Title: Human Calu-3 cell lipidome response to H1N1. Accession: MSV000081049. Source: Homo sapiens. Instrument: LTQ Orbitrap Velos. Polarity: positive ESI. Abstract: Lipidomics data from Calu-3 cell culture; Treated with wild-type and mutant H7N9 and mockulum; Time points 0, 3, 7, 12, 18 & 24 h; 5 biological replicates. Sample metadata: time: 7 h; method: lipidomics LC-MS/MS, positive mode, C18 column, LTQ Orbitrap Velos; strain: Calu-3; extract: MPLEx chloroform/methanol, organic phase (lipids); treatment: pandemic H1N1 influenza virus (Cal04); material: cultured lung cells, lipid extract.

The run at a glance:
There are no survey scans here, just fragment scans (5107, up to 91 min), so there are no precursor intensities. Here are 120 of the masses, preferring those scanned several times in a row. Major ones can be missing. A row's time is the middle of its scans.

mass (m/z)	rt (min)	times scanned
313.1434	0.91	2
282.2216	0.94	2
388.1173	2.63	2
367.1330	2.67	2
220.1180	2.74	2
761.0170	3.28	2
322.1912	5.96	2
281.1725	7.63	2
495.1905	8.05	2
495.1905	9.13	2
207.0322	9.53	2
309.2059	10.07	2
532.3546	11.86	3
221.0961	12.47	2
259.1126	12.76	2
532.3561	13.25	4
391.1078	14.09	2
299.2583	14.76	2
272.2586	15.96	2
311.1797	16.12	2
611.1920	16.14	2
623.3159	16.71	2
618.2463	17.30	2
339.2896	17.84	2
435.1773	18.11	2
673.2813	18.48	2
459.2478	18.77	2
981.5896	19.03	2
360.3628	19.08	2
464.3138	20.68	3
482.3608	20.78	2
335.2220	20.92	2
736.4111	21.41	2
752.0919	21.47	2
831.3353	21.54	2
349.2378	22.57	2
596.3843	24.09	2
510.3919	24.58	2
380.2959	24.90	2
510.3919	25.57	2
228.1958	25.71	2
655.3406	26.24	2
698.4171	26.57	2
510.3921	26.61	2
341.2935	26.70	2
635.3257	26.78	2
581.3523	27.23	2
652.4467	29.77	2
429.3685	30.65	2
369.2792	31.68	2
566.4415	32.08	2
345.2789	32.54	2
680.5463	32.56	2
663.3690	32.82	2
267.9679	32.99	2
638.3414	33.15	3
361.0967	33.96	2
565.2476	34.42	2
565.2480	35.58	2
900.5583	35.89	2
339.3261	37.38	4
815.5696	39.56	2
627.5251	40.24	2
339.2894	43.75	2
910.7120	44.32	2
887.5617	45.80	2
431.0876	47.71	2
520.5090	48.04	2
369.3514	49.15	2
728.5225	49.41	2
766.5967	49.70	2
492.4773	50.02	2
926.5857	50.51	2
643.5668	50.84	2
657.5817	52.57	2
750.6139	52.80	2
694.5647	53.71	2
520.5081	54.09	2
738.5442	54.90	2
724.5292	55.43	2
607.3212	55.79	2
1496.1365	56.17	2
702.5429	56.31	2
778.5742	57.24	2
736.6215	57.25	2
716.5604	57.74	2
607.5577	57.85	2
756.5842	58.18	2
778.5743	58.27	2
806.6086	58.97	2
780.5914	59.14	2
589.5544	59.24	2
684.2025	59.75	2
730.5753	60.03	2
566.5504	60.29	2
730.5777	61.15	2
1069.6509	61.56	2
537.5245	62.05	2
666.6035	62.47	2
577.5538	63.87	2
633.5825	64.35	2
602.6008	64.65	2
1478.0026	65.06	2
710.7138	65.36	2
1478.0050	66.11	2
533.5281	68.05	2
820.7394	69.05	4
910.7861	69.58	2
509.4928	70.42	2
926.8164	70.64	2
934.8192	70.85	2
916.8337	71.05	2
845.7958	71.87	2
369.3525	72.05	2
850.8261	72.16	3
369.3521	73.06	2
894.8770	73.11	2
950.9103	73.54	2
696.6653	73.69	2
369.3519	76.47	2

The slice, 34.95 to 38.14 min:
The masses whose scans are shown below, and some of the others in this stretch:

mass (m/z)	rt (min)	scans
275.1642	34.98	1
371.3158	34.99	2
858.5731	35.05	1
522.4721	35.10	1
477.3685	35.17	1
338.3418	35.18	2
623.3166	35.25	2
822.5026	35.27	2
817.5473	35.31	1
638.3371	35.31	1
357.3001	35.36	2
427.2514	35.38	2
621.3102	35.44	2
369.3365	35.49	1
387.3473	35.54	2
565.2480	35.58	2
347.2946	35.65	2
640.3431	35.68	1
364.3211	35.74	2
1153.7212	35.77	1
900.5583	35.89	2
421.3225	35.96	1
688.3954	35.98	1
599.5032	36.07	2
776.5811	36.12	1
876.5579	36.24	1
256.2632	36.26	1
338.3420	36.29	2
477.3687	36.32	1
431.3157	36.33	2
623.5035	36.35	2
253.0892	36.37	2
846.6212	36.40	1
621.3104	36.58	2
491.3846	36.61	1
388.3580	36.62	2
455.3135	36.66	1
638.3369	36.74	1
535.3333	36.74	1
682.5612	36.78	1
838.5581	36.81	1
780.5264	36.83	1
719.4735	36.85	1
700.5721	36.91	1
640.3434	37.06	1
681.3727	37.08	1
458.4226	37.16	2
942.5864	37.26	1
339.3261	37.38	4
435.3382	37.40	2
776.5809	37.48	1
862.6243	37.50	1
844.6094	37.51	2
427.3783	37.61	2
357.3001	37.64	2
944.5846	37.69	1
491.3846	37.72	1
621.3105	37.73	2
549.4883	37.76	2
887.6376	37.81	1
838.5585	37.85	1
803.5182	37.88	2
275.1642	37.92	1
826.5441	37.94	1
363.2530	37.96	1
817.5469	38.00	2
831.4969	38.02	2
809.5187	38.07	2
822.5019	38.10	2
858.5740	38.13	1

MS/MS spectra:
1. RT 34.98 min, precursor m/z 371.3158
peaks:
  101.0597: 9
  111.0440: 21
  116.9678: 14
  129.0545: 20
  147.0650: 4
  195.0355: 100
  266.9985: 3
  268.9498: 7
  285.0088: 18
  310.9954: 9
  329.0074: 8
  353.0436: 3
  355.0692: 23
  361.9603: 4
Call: Assigned product ions: 129.0545 C6H9O3+, 111.0440 C6H7O2+, 101.0597 C5H9O2+. Composition C22H43O4+; not identified further. Some main peaks are unassigned, so the spectrum may be mixed.

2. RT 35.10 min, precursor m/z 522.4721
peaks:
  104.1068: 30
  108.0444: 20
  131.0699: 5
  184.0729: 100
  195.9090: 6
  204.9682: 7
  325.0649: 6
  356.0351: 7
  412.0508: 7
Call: Low-mass fragments fit 108.0444 C6H6NO+, 104.1068 C5H14NO+. Often a marker: 104.1068 (choline); isomers are possible.

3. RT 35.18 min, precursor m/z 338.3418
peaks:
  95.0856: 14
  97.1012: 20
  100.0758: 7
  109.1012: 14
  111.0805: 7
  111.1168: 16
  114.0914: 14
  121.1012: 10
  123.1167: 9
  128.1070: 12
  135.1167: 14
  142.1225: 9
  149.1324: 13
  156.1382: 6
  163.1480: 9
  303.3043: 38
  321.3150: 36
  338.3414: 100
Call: Peaks explained: 321.3150 C22H41O+, 303.3043 C22H39+, 97.1012 C7H13+. Ion C22H44NO+, likely [M+H]+ of C22H43NO; structure open. Class: Fatty Acyls.

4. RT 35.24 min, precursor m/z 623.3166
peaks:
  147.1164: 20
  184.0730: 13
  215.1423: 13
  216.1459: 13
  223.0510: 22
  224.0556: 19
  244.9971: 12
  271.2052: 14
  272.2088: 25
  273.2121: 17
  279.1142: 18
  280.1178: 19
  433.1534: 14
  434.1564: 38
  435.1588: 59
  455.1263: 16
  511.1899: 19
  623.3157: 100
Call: Best ion formula, uncertain: C33H51O7P2+. The selected precursor is its M+2 isotope peak.

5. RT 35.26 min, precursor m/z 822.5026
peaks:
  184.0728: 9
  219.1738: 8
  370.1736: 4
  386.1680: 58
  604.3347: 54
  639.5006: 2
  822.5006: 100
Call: Best ion formula, uncertain: C48H69N3NaO7+. Class: Benzene and substituted derivatives.
Possible structures for C48H69N3O7 [M+Na]+ (probability):
  0.06 CC(C)(C)c1cc(Cn2c(=O)n(Cc3cc(C(C)(C)C)c(O)c(C(C)(C)C)c3)c(=O)n(Cc3cc(C(C)(C)C)c(O)c(C(C)(C)CO)c3)c2=O)cc(C(C)(C)C)c1O (in silico)
  0.05 CC(C)(C)c1cc(Cn2c(=O)n(Cc3cc(C(C)(C)C)c(O)c(C(C)(C)C)c3)c(=O)n(Cc3cc(C(C)(C)C)c(O)c(C(C)(C)C)c3O)c2=O)cc(C(C)(C)C)c1O (in silico)
  0.04 CC(C)(C)c1cc(Cn2c(=O)n(Cc3cc(C(C)(C)C)c(O)c(C(C)(C)C)c3)c(=O)n(C(O)c3cc(C(C)(C)C)c(O)c(C(C)(C)C)c3)c2=O)cc(C(C)(C)C)c1O (in silico)
  0.85 none of these

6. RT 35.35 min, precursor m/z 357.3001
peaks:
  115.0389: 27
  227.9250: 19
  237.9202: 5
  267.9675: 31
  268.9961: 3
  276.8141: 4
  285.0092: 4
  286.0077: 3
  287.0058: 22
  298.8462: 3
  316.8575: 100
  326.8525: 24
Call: Best ion formula, uncertain: C21H41O4+. Some main peaks are unassigned, so the spectrum may be mixed.

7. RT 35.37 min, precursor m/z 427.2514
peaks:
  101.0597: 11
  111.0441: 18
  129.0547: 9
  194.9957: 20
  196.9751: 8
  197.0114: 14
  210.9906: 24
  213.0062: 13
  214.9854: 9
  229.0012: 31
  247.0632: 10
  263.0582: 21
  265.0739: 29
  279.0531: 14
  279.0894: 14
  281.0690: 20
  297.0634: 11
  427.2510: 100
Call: Low-mass fragments fit 129.0547 C6H9O3+, 111.0441 C6H7O2+, 101.0597 C5H9O2+.

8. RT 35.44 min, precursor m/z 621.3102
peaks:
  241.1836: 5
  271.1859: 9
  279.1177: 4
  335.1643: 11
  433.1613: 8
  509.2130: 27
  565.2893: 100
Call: Composition C33H51O7P2+; not identified further. This scan alone may not settle the call.

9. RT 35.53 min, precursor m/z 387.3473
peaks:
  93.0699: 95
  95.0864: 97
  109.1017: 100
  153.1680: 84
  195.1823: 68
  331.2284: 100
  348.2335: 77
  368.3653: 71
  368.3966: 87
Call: Peaks explained: 109.1017 C8H13+, 95.0864 C7H11+. Best ion formula, uncertain: C23H47O4+.

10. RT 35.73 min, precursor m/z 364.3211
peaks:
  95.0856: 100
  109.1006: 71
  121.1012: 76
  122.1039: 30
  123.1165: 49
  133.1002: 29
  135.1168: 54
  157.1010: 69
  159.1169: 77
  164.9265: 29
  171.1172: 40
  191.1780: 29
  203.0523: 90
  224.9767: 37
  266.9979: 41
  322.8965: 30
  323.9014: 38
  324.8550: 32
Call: Assigned product ions: 159.1169 C12H15+, 121.1012 C9H13+, 109.1006 C8H13+, 95.0856 C7H11+. Composition C23H42NO2+; not identified further.

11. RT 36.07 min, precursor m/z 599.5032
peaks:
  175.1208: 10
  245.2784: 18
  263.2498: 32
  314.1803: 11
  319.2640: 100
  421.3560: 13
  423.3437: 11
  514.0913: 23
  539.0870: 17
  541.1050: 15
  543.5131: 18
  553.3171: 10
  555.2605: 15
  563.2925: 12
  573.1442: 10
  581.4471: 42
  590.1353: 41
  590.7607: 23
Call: Fragments: 543.5131 C37H67O2+, 319.2640 C21H35O2+. Best ion formula, uncertain: C39H67O4+.

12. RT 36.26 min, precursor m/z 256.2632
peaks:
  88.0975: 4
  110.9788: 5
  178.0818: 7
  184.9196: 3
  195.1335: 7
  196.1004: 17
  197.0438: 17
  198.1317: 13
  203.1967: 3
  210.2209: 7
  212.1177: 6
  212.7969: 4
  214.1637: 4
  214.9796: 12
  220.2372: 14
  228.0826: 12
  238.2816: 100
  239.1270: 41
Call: Composition C16H34NO+; not identified further. Possibly formed in the source. Some main peaks are unassigned, so the spectrum may be mixed.

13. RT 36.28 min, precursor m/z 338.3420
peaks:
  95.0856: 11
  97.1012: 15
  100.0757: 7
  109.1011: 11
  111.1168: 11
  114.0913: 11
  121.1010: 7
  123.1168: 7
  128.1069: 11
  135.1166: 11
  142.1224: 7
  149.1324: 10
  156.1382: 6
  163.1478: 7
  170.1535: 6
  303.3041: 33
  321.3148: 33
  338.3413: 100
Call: Assigned product ions: 321.3148 C22H41O+, 303.3041 C22H39+, 135.1166 C10H15+, 97.1012 C7H13+. Ion C22H44NO+, likely [M+H]+ of C22H43NO; structure open. Class: Fatty Acyls.

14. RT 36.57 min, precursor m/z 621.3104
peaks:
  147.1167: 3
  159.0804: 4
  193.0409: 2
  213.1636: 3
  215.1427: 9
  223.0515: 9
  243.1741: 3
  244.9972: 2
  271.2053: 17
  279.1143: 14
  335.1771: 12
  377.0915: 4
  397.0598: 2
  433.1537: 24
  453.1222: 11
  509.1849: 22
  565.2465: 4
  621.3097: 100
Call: Fragments: 509.1849 C25H35O7P2+, 453.1222 C21H27O7P2+, 433.1537 C19H31O7P2+, 335.1771 C19H28O3P+, 279.1143 C15H20O3P+, 271.2053 C19H27O+. Ion C33H51O7P2+, likely [M+H]+ of C33H50O7P2; structure open. Class: Benzene and substituted derivatives.

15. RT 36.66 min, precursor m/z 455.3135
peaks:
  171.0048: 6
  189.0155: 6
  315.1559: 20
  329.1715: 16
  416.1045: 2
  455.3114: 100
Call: Assigned product ions: 329.1715 C18H26NaO4+, 315.1559 C17H24NaO4+, 189.0155 C8H6NaO4+. [M+Na]+ of C27H44O4; a weak lead is CC(C)CCCCCCCOC(=O)c1ccccc1C(=O)OCCCCCCC(C)C or something close to it. Class: Benzene and substituted derivatives.

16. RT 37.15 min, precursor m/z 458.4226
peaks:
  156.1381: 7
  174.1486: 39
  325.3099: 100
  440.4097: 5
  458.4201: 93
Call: Ion C27H56NO4+, likely [M+H]+ of C27H55NO4; structure open.
Possible structures for C27H55NO4 [M+H]+ (probability):
  0.10 CCCCCCCCCCCCCCCCCC(=O)OC(C)CN(CC(C)O)CC(C)O (in silico)
  0.90 none of these

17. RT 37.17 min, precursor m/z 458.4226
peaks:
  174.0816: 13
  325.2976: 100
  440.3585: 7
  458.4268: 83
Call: Formula candidates: C27H56NO4+, score 0.21.

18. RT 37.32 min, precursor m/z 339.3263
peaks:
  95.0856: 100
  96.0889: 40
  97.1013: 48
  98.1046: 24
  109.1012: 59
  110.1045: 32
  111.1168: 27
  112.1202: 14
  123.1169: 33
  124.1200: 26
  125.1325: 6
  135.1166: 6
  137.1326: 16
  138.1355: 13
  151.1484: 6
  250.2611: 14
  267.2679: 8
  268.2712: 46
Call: Fragment formulas: 137.1326 C10H17+, 123.1169 C9H15+, 111.1168 C8H15+, 109.1012 C8H13+, 97.1013 C7H13+, 95.0856 C7H11+. Composition C22H43O2+; not identified further.

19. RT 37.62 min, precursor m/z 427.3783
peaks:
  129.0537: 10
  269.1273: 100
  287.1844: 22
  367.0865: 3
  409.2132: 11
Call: Composition C26H51O4+; not identified further. This scan alone may not settle the call. Some main peaks are unassigned, so the spectrum may be mixed.

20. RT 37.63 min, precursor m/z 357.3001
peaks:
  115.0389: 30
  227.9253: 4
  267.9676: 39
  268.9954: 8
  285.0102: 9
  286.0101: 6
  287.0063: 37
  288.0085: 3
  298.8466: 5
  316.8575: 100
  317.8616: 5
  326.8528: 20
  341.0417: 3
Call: Best ion formula, uncertain: C21H41O4+.

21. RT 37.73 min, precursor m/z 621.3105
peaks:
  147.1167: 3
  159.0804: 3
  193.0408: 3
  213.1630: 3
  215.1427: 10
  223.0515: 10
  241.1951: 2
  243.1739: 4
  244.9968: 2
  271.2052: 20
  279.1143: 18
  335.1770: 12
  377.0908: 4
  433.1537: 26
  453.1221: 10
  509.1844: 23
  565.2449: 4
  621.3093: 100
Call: Peaks explained: 509.1844 C25H35O7P2+, 453.1221 C21H27O7P2+, 433.1537 C19H31O7P2+, 335.1770 C19H28O3P+, 279.1143 C15H20O3P+, 271.2052 C19H27O+. Ion C33H51O7P2+, likely [M+H]+ of C33H50O7P2; structure open. Class: Benzene and substituted derivatives.

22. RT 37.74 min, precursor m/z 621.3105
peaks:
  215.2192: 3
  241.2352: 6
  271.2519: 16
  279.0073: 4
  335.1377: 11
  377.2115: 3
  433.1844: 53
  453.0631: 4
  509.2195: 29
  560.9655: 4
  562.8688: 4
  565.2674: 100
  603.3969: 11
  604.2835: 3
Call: Composition C33H51O7P2+; not identified further. This scan alone may not settle the call.

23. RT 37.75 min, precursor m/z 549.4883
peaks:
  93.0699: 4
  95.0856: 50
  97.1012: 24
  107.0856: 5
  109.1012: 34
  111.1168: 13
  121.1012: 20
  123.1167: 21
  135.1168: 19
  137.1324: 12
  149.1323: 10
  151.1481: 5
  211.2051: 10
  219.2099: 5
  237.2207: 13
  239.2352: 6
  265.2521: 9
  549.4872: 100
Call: Fragments: 135.1168 C10H15+, 123.1167 C9H15+, 121.1012 C9H13+, 109.1012 C8H13+, 97.1012 C7H13+, 95.0856 C7H11+. Composition C35H65O4+; not identified further. Class: Glycerolipids.

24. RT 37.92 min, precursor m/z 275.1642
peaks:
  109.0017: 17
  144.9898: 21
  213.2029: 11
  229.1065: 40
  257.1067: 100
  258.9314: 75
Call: Best ion formula, uncertain: C17H23O3+. Another ion of the same compound would help confirm this.

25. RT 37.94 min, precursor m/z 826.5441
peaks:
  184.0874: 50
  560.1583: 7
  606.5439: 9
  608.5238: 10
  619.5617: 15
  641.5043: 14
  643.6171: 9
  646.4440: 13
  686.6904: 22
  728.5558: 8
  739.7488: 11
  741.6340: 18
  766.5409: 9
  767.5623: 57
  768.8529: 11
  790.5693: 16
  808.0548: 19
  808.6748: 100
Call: Best ion formula, uncertain: C41H81NO13P+. Another ion of the same compound would help confirm this. Some main peaks are unassigned, so the spectrum may be mixed.

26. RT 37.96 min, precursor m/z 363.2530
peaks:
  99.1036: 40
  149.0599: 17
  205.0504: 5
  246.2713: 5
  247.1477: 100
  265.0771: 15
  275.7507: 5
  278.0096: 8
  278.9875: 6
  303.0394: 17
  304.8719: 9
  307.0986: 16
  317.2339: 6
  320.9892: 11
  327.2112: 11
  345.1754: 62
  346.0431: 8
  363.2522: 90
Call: Fragment formulas: 247.1477 C19H19+, 149.0599 C9H9O2+. Best ion formula, uncertain: C22H35O4+.

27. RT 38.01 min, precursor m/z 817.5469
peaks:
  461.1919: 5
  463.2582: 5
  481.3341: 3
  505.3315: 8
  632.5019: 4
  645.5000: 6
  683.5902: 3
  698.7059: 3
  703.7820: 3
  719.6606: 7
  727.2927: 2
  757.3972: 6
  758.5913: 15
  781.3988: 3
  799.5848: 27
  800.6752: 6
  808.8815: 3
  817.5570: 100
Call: Best ion formula, uncertain: C48H73N4O7+. Another ion of the same compound would help confirm this.

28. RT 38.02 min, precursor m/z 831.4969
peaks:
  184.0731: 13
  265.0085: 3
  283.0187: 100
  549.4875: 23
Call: Ion C41H77NaO13P+, likely [M+Na]+ of C41H77O13P; structure open. Class: Glycerophospholipids.

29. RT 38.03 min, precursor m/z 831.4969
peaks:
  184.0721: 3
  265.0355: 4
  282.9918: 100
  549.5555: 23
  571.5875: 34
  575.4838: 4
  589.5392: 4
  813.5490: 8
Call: Ion C41H77NaO13P+, likely [M+Na]+ of C41H77O13P; structure open. Class: Glycerophospholipids. This scan alone may not settle the call.

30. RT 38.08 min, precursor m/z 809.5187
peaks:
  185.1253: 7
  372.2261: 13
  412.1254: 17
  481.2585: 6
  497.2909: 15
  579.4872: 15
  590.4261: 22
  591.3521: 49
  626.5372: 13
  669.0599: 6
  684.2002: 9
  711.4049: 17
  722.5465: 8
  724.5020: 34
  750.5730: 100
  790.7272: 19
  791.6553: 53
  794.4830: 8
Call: Composition C41H78O13P+; not identified further. Another ion of the same compound would help confirm this.

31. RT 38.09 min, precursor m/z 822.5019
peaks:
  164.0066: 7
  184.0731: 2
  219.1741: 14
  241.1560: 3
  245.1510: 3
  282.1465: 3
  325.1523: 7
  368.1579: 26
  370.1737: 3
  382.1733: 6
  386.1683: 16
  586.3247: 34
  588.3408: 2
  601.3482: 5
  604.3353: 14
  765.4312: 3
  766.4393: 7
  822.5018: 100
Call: Assigned product ions: 386.1683 C18H25N3NaO5+, 368.1579 C18H23N3NaO4+, 219.1741 C15H23O+. Ion C48H69N3NaO7+, likely [M+Na]+ of C48H69N3O7; structure open.
Possible structures for C48H69N3O7 [M+Na]+ (probability):
  0.07 CC(C)(C)c1cc(Cn2c(=O)n(Cc3cc(C(C)(C)C)c(O)c(C(C)(C)C)c3)c(=O)n(Cc3cc(C(C)(C)C)c(O)c(C(C)(C)CO)c3)c2=O)cc(C(C)(C)C)c1O (in silico)
  0.04 CC(C)(C)c1cc(Cn2c(=O)n(Cc3cc(C(C)(C)C)c(O)c(C(C)(C)C)c3)c(=O)n(C(O)c3cc(C(C)(C)C)c(O)c(C(C)(C)C)c3)c2=O)cc(C(C)(C)C)c1O (in silico)
  0.04 CC(C)(C)c1cc(Cn2c(=O)n(Cc3cc(C(C)(C)C)c(O)c(C(C)(C)C)c3)c(=O)n(Cc3cc(C(C)(C)C)c(O)c(C(C)(C)C)c3O)c2=O)cc(C(C)(C)C)c1O (in silico)
  0.85 none of these

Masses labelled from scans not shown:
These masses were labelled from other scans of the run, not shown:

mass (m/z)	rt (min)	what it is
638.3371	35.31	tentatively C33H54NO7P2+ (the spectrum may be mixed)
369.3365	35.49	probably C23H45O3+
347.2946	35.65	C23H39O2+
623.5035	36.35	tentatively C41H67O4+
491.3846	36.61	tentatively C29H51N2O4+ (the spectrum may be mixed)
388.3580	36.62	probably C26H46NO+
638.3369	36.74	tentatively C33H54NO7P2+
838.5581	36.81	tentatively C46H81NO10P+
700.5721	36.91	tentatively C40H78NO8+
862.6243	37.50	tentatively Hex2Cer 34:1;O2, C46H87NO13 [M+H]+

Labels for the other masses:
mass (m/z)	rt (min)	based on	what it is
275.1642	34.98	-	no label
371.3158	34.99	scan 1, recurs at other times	probably C22H43O4+ (the spectrum may be mixed) (perhaps background, or a peak's tail)
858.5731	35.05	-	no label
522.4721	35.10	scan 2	no label
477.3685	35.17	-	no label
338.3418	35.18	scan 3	probably C22H43NO [M+H]+
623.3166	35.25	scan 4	perhaps an isotope peak of C33H51O7P2+
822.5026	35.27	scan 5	tentatively C48H69N3NaO7+
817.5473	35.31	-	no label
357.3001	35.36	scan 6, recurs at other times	tentatively C21H41O4+ (the spectrum may be mixed) (perhaps background, or a peak's tail)
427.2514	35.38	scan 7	no label
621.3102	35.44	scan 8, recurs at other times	probably C33H51O7P2+ (perhaps background, or a peak's tail)
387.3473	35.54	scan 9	tentatively C23H47O4+
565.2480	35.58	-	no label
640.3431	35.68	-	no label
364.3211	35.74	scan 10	C23H42NO2+
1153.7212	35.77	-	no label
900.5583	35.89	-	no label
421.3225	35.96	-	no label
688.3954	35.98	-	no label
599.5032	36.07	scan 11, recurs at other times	tentatively C39H67O4+ (perhaps background, or a peak's tail)
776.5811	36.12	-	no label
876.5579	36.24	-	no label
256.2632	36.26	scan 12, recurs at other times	probably C16H34NO+ (the spectrum may be mixed) (perhaps background, or a peak's tail)
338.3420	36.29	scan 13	probably C22H43NO [M+H]+
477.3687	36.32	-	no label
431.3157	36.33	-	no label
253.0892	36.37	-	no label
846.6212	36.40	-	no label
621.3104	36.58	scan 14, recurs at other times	probably C33H50O7P2 [M+H]+ (perhaps background, or a peak's tail)
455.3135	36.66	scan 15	tentatively CC(C)CCCCCCCOC(=O)c1ccccc1C(=O)OCCCCCCC(C)C or an isomer, C27H44O4 [M+Na]+, usually a lab contaminant
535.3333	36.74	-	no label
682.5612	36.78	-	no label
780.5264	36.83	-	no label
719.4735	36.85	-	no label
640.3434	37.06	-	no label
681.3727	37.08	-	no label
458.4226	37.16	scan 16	probably C27H55NO4 [M+H]+
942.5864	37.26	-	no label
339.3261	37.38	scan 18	C22H43O2+
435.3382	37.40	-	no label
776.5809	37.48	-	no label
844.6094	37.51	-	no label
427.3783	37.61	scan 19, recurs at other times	probably C26H51O4+ (the spectrum may be mixed) (perhaps background, or a peak's tail)
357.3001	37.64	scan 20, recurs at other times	tentatively C21H41O4+ (perhaps background, or a peak's tail)
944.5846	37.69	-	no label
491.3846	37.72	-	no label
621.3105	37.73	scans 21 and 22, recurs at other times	probably C33H50O7P2 [M+H]+ (perhaps background, or a peak's tail)
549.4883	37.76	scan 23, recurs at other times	C35H65O4+ (perhaps background, or a peak's tail)
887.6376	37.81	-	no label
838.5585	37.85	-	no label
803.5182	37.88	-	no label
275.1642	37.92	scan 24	tentatively C17H23O3+
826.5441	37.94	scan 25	tentatively C41H81NO13P+ (the spectrum may be mixed)
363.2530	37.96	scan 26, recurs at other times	tentatively C22H35O4+ (perhaps background, or a peak's tail)
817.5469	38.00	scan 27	tentatively C48H73N4O7+
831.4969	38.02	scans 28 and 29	probably C41H77O13P [M+Na]+
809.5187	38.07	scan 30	probably C41H78O13P+
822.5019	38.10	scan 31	probably C48H69N3O7 [M+Na]+
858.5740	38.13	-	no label